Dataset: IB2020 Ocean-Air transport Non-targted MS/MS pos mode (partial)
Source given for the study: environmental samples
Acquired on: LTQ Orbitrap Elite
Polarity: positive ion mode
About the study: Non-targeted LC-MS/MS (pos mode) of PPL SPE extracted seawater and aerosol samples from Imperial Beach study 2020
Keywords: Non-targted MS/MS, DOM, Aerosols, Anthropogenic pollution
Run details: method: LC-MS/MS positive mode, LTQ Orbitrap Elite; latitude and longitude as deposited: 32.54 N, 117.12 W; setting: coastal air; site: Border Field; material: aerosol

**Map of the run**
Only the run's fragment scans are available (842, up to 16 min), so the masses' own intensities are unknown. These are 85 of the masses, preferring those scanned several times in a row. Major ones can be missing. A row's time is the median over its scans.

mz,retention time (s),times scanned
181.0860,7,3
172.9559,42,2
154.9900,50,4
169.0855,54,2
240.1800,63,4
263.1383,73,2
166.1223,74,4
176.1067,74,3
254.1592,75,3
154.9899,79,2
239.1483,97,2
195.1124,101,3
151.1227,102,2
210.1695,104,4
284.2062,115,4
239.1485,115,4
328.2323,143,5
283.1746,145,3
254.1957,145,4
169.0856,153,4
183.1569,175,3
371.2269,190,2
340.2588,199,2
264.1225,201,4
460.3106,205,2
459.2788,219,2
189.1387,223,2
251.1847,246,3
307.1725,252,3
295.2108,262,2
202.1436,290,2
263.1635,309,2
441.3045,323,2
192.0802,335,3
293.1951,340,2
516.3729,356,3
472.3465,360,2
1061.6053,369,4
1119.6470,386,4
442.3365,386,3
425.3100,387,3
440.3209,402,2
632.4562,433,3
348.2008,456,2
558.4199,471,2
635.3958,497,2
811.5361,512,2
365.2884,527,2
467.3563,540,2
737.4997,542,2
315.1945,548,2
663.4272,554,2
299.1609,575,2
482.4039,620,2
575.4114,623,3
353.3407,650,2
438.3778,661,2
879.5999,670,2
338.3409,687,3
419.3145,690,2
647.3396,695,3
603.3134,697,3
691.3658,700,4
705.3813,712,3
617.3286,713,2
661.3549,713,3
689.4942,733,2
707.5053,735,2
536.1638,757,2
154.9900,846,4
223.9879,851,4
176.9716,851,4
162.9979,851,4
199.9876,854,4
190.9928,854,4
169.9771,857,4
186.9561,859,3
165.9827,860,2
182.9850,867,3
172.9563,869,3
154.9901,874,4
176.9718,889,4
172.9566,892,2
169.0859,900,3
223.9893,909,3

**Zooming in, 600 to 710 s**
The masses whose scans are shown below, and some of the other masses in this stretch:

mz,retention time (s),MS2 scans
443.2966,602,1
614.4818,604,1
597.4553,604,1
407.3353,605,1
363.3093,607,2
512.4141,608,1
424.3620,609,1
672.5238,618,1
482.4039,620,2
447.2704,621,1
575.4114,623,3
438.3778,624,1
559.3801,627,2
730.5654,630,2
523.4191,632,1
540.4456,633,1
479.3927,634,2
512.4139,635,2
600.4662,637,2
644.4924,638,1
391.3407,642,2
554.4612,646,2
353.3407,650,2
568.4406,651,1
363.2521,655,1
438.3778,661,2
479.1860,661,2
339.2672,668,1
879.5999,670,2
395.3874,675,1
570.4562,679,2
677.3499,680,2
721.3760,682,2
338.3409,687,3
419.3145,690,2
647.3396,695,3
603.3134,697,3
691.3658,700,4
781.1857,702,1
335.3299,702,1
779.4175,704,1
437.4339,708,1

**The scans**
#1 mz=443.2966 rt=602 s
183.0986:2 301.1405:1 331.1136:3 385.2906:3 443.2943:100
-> Ion formula probably C22H44NaO7+. This scan alone may not settle the call.
Peaks: m/z 443.2943 C22H44NaO7+ precursor | m/z 385.2906 C20H42NaO5+ | m/z 183.0986 C8H16NaO3+

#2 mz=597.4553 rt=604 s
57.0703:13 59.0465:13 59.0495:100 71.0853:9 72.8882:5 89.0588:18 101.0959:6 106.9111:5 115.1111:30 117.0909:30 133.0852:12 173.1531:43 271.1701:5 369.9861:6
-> Ion C31H65O10+, likely [M+H]+ of C31H64O10; structure open. Class: Organooxygen compounds. This scan alone may not settle the call.
Peaks: m/z 173.1531 C10H21O2+ | m/z 133.0852 C6H13O3+ | m/z 117.0909 C6H13O2+ | m/z 115.1111 C7H15O+ | m/z 101.0959 C6H13O+ | m/z 89.0588 C4H9O2+ | m/z 71.0853 C5H11+ | m/z 59.0495 C3H7O+ | m/z 57.0703 C4H9+
Possible structures for C31H64O10 [M+H]+ (probability): 0.16 CCCCCCCCCCCCCOCCOCCOCCOCCOCCOCCOCCOCCOCCO | 0.04 CCCCCCCCCCCOCC(C)OCC(C)OCCOCCOCCOCCOCCOCCOCCO | 0.03 CCCCCCCCCCOCC(C)OCC(C)OCC(C)OCCOCCOCCOCCOCCOCCO | 0.77 other

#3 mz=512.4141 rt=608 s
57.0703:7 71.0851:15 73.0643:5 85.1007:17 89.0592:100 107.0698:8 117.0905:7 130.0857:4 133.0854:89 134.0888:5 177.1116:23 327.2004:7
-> Tentatively Dodecylheptaglycol, CCCCCCCCCCCCOCCOCCOCCOCCOCCOCCOCCO or a related isomer (C26H54O8, [M+NH4]+). Class: Organooxygen compounds.
Peaks: m/z 327.2004 C14H31O8+ | m/z 177.1116 C8H17O4+ | m/z 133.0854 C6H13O3+ | m/z 117.0905 C6H13O2+ | m/z 107.0698 C4H11O3+ | m/z 89.0592 C4H9O2+ | m/z 85.1007 C6H13+ | m/z 73.0643 C4H9O+ | m/z 71.0851 C5H11+ | m/z 57.0703 C4H9+

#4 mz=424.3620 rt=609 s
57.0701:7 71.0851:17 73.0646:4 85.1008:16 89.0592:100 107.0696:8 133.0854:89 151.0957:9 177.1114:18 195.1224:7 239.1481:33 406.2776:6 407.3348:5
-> Likely Laureth-5, CCCCCCCCCCCCOCCOCCOCCOCCOCCO or a close isomer (C22H46O6, [M+NH4]+). Class: Organooxygen compounds.
Peaks: m/z 407.3348 C22H47O6+ | m/z 239.1481 C10H23O6+ | m/z 195.1224 C8H19O5+ | m/z 151.0957 C6H15O4+ | m/z 107.0696 C4H11O3+ | m/z 85.1008 C6H13+ | m/z 73.0646 C4H9O+ | m/z 71.0851 C5H11+ | m/z 57.0701 C4H9+

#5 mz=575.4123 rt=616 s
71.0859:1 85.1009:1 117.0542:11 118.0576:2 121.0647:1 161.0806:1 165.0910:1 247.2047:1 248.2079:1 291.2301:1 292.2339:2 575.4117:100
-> Ion C29H60NaO9+, likely [M+Na]+ of C29H60O9; structure open. Another ion of the same compound would help confirm this.
Peaks: m/z 575.4117 C29H60NaO9+ precursor | m/z 291.2301 C19H31O2+ | m/z 247.2047 C17H27O+ | m/z 165.0910 C10H13O2+ | m/z 161.0806 C7H13O4+ | m/z 121.0647 C8H9O+ | m/z 117.0542 C5H9O3+ | m/z 85.1009 C6H13+ | m/z 71.0859 C5H11+

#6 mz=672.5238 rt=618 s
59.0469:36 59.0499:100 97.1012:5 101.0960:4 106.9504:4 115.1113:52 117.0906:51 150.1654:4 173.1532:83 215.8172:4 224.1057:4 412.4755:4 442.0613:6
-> Ion C34H74NO11+, likely [M+NH4]+ of C34H70O11; structure open. Class: Organooxygen compounds. This scan alone may not settle the call.
Peaks: m/z 224.1057 C15H14NO+ | m/z 173.1532 C10H21O2+ | m/z 117.0906 C6H13O2+ | m/z 115.1113 C7H15O+ | m/z 101.0960 C6H13O+ | m/z 97.1012 C7H13+ | m/z 59.0499 C3H7O+
Possible structures for C34H70O11 [M+NH4]+ (probability): 0.18 CCCCOC(C)COC(C)COC(C)COC(C)COC(C)COC(C)COC(C)COC(C)COC(C)COC(C)CO | 0.16 CCCCOCC(C)OCC(C)OCC(C)OCC(C)OCC(C)OCC(C)OCC(C)OCC(C)OCC(C)OCC(C)O (in silico) | 0.66 other

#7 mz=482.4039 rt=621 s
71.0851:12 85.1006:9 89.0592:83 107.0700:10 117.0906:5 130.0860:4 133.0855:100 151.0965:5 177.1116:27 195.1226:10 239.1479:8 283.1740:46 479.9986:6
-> Ion C25H56NO7+, likely [M+NH4]+ of C25H52O7; structure open. Class: Organooxygen compounds.
Peaks: m/z 283.1740 C12H27O7+ | m/z 239.1479 C10H23O6+ | m/z 195.1226 C8H19O5+ | m/z 151.0965 C6H15O4+ | m/z 117.0906 C6H13O2+ | m/z 107.0700 C4H11O3+ | m/z 85.1006 C6H13+ | m/z 71.0851 C5H11+
Possible structures for C25H52O7 [M+NH4]+ (probability): 0.27 CCCCCCCCCCCCCOCCOCCOCCOCCOCCOCCO | 0.08 CCCCCCCCCCCC(C)OCCOCCOCCOCCOCCOCCO (in silico) | 0.65 other

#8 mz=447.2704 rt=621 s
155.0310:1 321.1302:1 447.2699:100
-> Composition C24H40NaO6+; not identified further.
Peaks: m/z 447.2699 C24H40NaO6+ precursor | m/z 321.1302 C15H22NaO6+ | m/z 155.0310 C5H8NaO4+

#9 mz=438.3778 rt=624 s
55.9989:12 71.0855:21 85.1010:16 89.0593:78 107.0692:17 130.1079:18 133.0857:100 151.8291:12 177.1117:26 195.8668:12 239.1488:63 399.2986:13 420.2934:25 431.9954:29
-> Tentatively 2-[2-[2-[2-(2-tridecoxyethoxy)ethoxy]ethoxy]ethoxy]ethanol, CCCCCCCCCCCCCOCCOCCOCCOCCOCCO or a related isomer (C23H48O6, [M+NH4]+). Class: Organooxygen compounds.
Peaks: m/z 239.1488 C10H23O6+ | m/z 107.0692 C4H11O3+ | m/z 85.1010 C6H13+ | m/z 71.0855 C5H11+
Possible structures for C23H48O6 [M+NH4]+ (probability): 0.37 2-[2-[2-[2-(2-tridecoxyethoxy)ethoxy]ethoxy]ethoxy]ethanol, CCCCCCCCCCCCCOCCOCCOCCOCCOCCO | 0.05 CCCCCCCCC(CCCC)OCCOCCOCCOCCOCCO | 0.05 CCCCCCCC(CCCCC)OCCOCCOCCOCCOCCO | 0.03 CCCCCCCCCC(CCC)OCCOCCOCCOCCOCCO | 0.50 other

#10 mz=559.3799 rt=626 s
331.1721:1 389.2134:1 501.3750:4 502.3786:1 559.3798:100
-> Tentatively CCCCCCCCCCCCCCOCCOCCOCCOCCOCCOCCOCC(=O)O or a related isomer (C28H56O9, [M+Na]+).
Peaks: m/z 559.3798 C28H56NaO9+ precursor | m/z 389.2134 C17H34NaO8+ | m/z 331.1721 C14H28NaO7+
Possible structures for C28H56O9 [M+Na]+ (probability): 0.41 CCCCCCCCCCCCCCOCCOCCOCCOCCOCCOCCOCC(=O)O | 0.05 CCCCCCCCCCCCC(C)OCCOCCOCCOCCOCCOCCOCC(=O)O | 0.54 other

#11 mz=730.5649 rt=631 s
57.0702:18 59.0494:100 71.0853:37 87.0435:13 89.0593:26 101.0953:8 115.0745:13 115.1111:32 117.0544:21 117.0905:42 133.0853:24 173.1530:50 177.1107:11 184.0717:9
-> Ion formula probably C37H80NO12+. Class: Organooxygen compounds.
Peaks: m/z 177.1107 C8H17O4+ | m/z 173.1530 C10H21O2+ | m/z 133.0853 C6H13O3+ | m/z 117.0905 C6H13O2+ | m/z 117.0544 C5H9O3+ | m/z 115.1111 C7H15O+ | m/z 115.0745 C6H11O2+ | m/z 101.0953 C6H13O+ | m/z 89.0593 C4H9O2+ | m/z 87.0435 C4H7O2+ | m/z 71.0853 C5H11+ | m/z 59.0494 C3H7O+ | m/z 57.0702 C4H9+

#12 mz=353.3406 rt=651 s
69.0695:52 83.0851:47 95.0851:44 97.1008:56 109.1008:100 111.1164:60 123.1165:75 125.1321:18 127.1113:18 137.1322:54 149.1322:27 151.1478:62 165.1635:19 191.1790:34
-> Ion C23H45O2+, likely [M+H]+ of C23H44O2; structure open.
Peaks: m/z 191.1790 C14H23+ | m/z 165.1635 C12H21+ | m/z 151.1478 C11H19+ | m/z 149.1322 C11H17+ | m/z 137.1322 C10H17+ | m/z 127.1113 C8H15O+ | m/z 125.1321 C9H17+ | m/z 123.1165 C9H15+ | m/z 111.1164 C8H15+ | m/z 109.1008 C8H13+ | m/z 97.1008 C7H13+ | m/z 95.0851 C7H11+ | m/z 83.0851 C6H11+ | m/z 69.0695 C5H9+

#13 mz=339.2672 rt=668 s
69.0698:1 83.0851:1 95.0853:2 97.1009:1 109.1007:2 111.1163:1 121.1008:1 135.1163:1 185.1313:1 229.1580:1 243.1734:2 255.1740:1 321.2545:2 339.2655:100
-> Composition C24H35O+; not identified further.
Peaks: m/z 339.2655 C24H35O+ precursor | m/z 255.1740 C18H23O+ | m/z 243.1734 C17H23O+ | m/z 229.1580 C16H21O+ | m/z 185.1313 C14H17+ | m/z 135.1163 C10H15+ | m/z 121.1008 C9H13+ | m/z 111.1163 C8H15+ | m/z 109.1007 C8H13+ | m/z 97.1009 C7H13+ | m/z 95.0853 C7H11+ | m/z 83.0851 C6H11+ | m/z 69.0698 C5H9+

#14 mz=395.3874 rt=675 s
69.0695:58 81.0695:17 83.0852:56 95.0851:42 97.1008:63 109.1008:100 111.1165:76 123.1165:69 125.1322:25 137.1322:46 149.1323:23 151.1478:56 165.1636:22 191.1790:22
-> Ion C26H51O2+, likely [M+H]+ of C26H50O2; structure open.
Peaks: m/z 191.1790 C14H23+ | m/z 165.1636 C12H21+ | m/z 151.1478 C11H19+ | m/z 149.1323 C11H17+ | m/z 137.1322 C10H17+ | m/z 125.1322 C9H17+ | m/z 123.1165 C9H15+ | m/z 111.1165 C8H15+ | m/z 109.1008 C8H13+ | m/z 97.1008 C7H13+ | m/z 95.0851 C7H11+ | m/z 83.0852 C6H11+ | m/z 81.0695 C6H9+ | m/z 69.0695 C5H9+

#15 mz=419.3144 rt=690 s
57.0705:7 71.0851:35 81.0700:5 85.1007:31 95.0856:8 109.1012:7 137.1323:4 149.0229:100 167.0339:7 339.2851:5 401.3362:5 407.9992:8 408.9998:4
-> Ion C26H43O4+, likely [M+H]+ of C26H42O4; structure open. Class: Benzene and substituted derivatives.
Peaks: m/z 167.0339 C8H7O4+ | m/z 149.0229 C8H5O3+ | m/z 137.1323 C10H17+ | m/z 109.1012 C8H13+ | m/z 95.0856 C7H11+ | m/z 85.1007 C6H13+ | m/z 81.0700 C6H9+ | m/z 71.0851 C5H11+ | m/z 57.0705 C4H9+
Possible structures for C26H42O4 [M+H]+ (probability): 0.08 Diisononyl phthalate, CC(C)CCCCCCOC(=O)c1ccccc1C(=O)OCCCCCCC(C)C | 0.04 Maxacalcitol, C=C1C(=CC=C2CCCC3(C)C2CCC3C(C)OCCC(C)(C)O)CC(O)CC1O | 0.88 other

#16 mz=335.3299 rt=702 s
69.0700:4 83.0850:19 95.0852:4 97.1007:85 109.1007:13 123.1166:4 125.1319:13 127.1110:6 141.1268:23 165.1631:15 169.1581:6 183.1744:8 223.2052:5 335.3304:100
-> Composition C23H43O+; not identified further.
Peaks: m/z 335.3304 C23H43O+ precursor | m/z 223.2052 C15H27O+ | m/z 183.1744 C12H23O+ | m/z 169.1581 C11H21O+ | m/z 165.1631 C12H21+ | m/z 141.1268 C9H17O+ | m/z 127.1110 C8H15O+ | m/z 125.1319 C9H17+ | m/z 123.1166 C9H15+ | m/z 109.1007 C8H13+ | m/z 97.1007 C7H13+ | m/z 95.0852 C7H11+ | m/z 83.0850 C6H11+ | m/z 69.0700 C5H9+

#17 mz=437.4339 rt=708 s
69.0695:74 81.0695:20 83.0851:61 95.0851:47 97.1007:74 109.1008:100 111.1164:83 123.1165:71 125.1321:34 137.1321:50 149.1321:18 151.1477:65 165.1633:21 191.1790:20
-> Composition C29H57O2+; not identified further.
Peaks: m/z 191.1790 C14H23+ | m/z 165.1633 C12H21+ | m/z 151.1477 C11H19+ | m/z 149.1321 C11H17+ | m/z 137.1321 C10H17+ | m/z 125.1321 C9H17+ | m/z 123.1165 C9H15+ | m/z 111.1164 C8H15+ | m/z 109.1008 C8H13+ | m/z 97.1007 C7H13+ | m/z 95.0851 C7H11+ | m/z 83.0851 C6H11+ | m/z 81.0695 C6H9+ | m/z 69.0695 C5H9+

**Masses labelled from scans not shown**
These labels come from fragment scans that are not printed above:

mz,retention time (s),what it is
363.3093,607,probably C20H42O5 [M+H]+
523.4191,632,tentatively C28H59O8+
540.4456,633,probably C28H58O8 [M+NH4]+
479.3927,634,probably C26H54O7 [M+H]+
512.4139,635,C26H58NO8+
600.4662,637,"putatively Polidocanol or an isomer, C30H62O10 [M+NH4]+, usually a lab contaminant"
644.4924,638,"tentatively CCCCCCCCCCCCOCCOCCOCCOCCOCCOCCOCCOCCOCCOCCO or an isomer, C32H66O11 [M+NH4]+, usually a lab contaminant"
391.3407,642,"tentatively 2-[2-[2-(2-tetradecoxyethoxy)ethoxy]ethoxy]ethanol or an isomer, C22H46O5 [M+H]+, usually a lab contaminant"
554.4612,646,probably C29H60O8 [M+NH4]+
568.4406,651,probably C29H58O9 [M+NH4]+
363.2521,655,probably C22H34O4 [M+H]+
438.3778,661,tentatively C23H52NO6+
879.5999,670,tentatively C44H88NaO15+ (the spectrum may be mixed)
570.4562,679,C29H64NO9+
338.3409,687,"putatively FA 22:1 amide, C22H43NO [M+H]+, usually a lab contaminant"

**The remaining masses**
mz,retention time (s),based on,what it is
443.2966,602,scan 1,tentatively C22H44NaO7+
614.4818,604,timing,probably [M+NH4]+ of the molecule that gives 597.4553 (C31H64O10)
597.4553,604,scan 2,probably C31H64O10 [M+H]+
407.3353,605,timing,"probably [M+H]+ of the molecule that gives 424.3620 (likely Laureth-5 or an isomer), usually a lab contaminant"
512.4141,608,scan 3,"tentatively Dodecylheptaglycol or an isomer, C26H54O8 [M+NH4]+, usually a lab contaminant"
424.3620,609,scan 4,"likely Laureth-5 or an isomer, C22H46O6 [M+NH4]+, usually a lab contaminant"
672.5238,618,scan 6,probably C34H70O11 [M+NH4]+
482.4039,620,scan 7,probably C25H52O7 [M+NH4]+
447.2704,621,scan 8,C24H40NaO6+
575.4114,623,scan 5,probably C29H60O9 [M+Na]+
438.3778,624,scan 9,"tentatively 2-[2-[2-[2-(2-tridecoxyethoxy)ethoxy]ethoxy]ethoxy]ethanol or an isomer, C23H48O6 [M+NH4]+, usually a lab contaminant"
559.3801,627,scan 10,"tentatively CCCCCCCCCCCCCCOCCOCCOCCOCCOCCOCCOCC(=O)O or an isomer, C28H56O9 [M+Na]+, usually a lab contaminant"
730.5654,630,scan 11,tentatively C37H80NO12+
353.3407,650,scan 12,probably C23H44O2 [M+H]+
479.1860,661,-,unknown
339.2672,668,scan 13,C24H35O+
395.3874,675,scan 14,probably C26H50O2 [M+H]+
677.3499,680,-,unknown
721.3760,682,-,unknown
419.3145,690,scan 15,probably C26H42O4 [M+H]+
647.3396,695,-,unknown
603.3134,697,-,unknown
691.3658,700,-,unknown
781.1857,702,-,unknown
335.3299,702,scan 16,C23H43O+
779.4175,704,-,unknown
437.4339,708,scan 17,C29H57O2+

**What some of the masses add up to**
- At 604 s, 2 masses probably come from one molecule, C31H64O10: 597.4553 [M+H]+ and 614.4818 [M+NH4]+.
- At 609 s, 2 masses probably come from one molecule, likely Laureth-5 or an isomer (C22H46O6), usually a lab contaminant: 424.3620 [M+NH4]+ and 407.3353 [M+H]+.